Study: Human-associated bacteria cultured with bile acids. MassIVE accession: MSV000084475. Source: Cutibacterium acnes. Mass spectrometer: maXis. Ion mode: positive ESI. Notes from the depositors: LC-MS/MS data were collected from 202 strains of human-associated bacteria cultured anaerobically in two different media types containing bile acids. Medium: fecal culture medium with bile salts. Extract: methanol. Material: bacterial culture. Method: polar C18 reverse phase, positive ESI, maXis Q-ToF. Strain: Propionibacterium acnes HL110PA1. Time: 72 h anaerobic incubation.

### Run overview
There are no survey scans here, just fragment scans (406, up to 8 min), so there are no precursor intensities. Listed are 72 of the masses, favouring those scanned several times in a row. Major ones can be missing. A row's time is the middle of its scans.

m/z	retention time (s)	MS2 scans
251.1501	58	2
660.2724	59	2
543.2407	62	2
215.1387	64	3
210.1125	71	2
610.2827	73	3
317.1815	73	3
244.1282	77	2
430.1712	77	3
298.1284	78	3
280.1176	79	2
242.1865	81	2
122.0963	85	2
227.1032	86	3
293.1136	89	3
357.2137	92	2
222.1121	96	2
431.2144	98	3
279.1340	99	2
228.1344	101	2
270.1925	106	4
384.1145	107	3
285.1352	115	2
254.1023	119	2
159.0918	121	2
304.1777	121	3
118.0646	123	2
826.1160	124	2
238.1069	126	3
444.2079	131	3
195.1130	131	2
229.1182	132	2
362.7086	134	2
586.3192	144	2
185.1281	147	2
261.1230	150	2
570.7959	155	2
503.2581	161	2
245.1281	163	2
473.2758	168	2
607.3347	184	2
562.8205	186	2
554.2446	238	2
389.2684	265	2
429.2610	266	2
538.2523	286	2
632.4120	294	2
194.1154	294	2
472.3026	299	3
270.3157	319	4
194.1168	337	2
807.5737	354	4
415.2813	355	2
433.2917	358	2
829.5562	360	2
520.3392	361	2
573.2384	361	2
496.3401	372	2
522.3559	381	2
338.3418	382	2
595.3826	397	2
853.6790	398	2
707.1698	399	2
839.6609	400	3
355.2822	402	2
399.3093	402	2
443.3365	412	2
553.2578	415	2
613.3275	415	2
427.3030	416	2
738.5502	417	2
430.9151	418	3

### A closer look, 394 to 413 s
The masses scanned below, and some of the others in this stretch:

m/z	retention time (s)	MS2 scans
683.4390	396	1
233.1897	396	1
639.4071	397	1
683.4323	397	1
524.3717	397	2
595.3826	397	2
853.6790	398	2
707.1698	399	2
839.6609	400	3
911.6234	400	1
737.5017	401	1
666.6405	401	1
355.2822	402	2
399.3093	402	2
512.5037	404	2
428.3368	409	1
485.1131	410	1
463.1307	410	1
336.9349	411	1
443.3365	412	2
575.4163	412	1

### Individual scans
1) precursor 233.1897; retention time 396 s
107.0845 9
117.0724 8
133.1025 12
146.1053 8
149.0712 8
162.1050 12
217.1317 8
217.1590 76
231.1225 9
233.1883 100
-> Ion formula probably C16H25O+.

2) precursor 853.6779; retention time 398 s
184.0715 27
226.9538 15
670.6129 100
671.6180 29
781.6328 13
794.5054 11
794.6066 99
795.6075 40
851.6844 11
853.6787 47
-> Mass differences fit C3H9N to 794.6066. Likely the lipid SM 42:1;O3 (C47H95N2O7P, [M+Na]+).

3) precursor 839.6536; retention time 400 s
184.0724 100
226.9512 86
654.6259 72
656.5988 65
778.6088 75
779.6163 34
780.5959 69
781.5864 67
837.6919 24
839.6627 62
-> No confident formula. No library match.

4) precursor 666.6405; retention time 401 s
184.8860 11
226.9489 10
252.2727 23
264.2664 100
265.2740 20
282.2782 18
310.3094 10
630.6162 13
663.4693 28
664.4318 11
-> Mass differences fit 2 H2O to 630.6162. Fragments: 630.6162 C42H80NO2+, 310.3094 C20H40NO+, 282.2782 C18H36NO+. Ion formula probably C42H84NO4+.

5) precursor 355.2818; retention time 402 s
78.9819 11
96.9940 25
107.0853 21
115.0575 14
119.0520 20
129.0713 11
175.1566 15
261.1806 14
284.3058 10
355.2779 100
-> Fragments with one fitting formula: 107.0853 C8H11+. No confident formula. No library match.

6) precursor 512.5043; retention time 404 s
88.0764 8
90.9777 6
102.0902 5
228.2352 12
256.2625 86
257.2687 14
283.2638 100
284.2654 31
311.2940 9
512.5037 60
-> Composition C32H66NO3+; not identified further. A better scan would help confirm this.

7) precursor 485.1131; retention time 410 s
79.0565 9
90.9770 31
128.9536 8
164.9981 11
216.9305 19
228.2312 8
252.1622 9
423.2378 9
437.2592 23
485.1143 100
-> Composition C23H21F3N2NaO3S+; not identified further. This ion alone may not settle the call.

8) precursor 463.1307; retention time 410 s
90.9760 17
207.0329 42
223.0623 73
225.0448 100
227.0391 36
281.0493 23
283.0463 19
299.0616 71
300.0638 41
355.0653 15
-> No confident formula. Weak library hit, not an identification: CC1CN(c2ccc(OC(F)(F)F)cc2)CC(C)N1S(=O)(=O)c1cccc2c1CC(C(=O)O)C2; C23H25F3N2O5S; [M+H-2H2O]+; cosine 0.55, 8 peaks.

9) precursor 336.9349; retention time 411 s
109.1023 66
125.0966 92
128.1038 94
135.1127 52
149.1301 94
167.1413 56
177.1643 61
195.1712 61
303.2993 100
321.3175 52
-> Fragments with one fitting formula: 135.1127 C5H15N2O2+, 125.0966 C8H13O+. No confident formula. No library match.

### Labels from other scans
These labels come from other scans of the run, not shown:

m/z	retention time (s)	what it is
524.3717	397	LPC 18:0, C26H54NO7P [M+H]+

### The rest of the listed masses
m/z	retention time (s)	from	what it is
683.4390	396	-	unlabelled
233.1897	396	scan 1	tentatively C16H25O+
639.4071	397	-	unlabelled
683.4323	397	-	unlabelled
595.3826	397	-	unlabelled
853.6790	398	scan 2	likely SM 42:1;O3, C47H95N2O7P [M+Na]+
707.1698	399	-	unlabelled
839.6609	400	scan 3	unlabelled
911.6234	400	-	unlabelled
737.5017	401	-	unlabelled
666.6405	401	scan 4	tentatively C42H84NO4+
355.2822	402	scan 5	unlabelled
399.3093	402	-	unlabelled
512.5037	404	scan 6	probably C32H66NO3+
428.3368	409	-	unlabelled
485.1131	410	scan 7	probably C23H21F3N2NaO3S+
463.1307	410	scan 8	unlabelled
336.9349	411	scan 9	unlabelled
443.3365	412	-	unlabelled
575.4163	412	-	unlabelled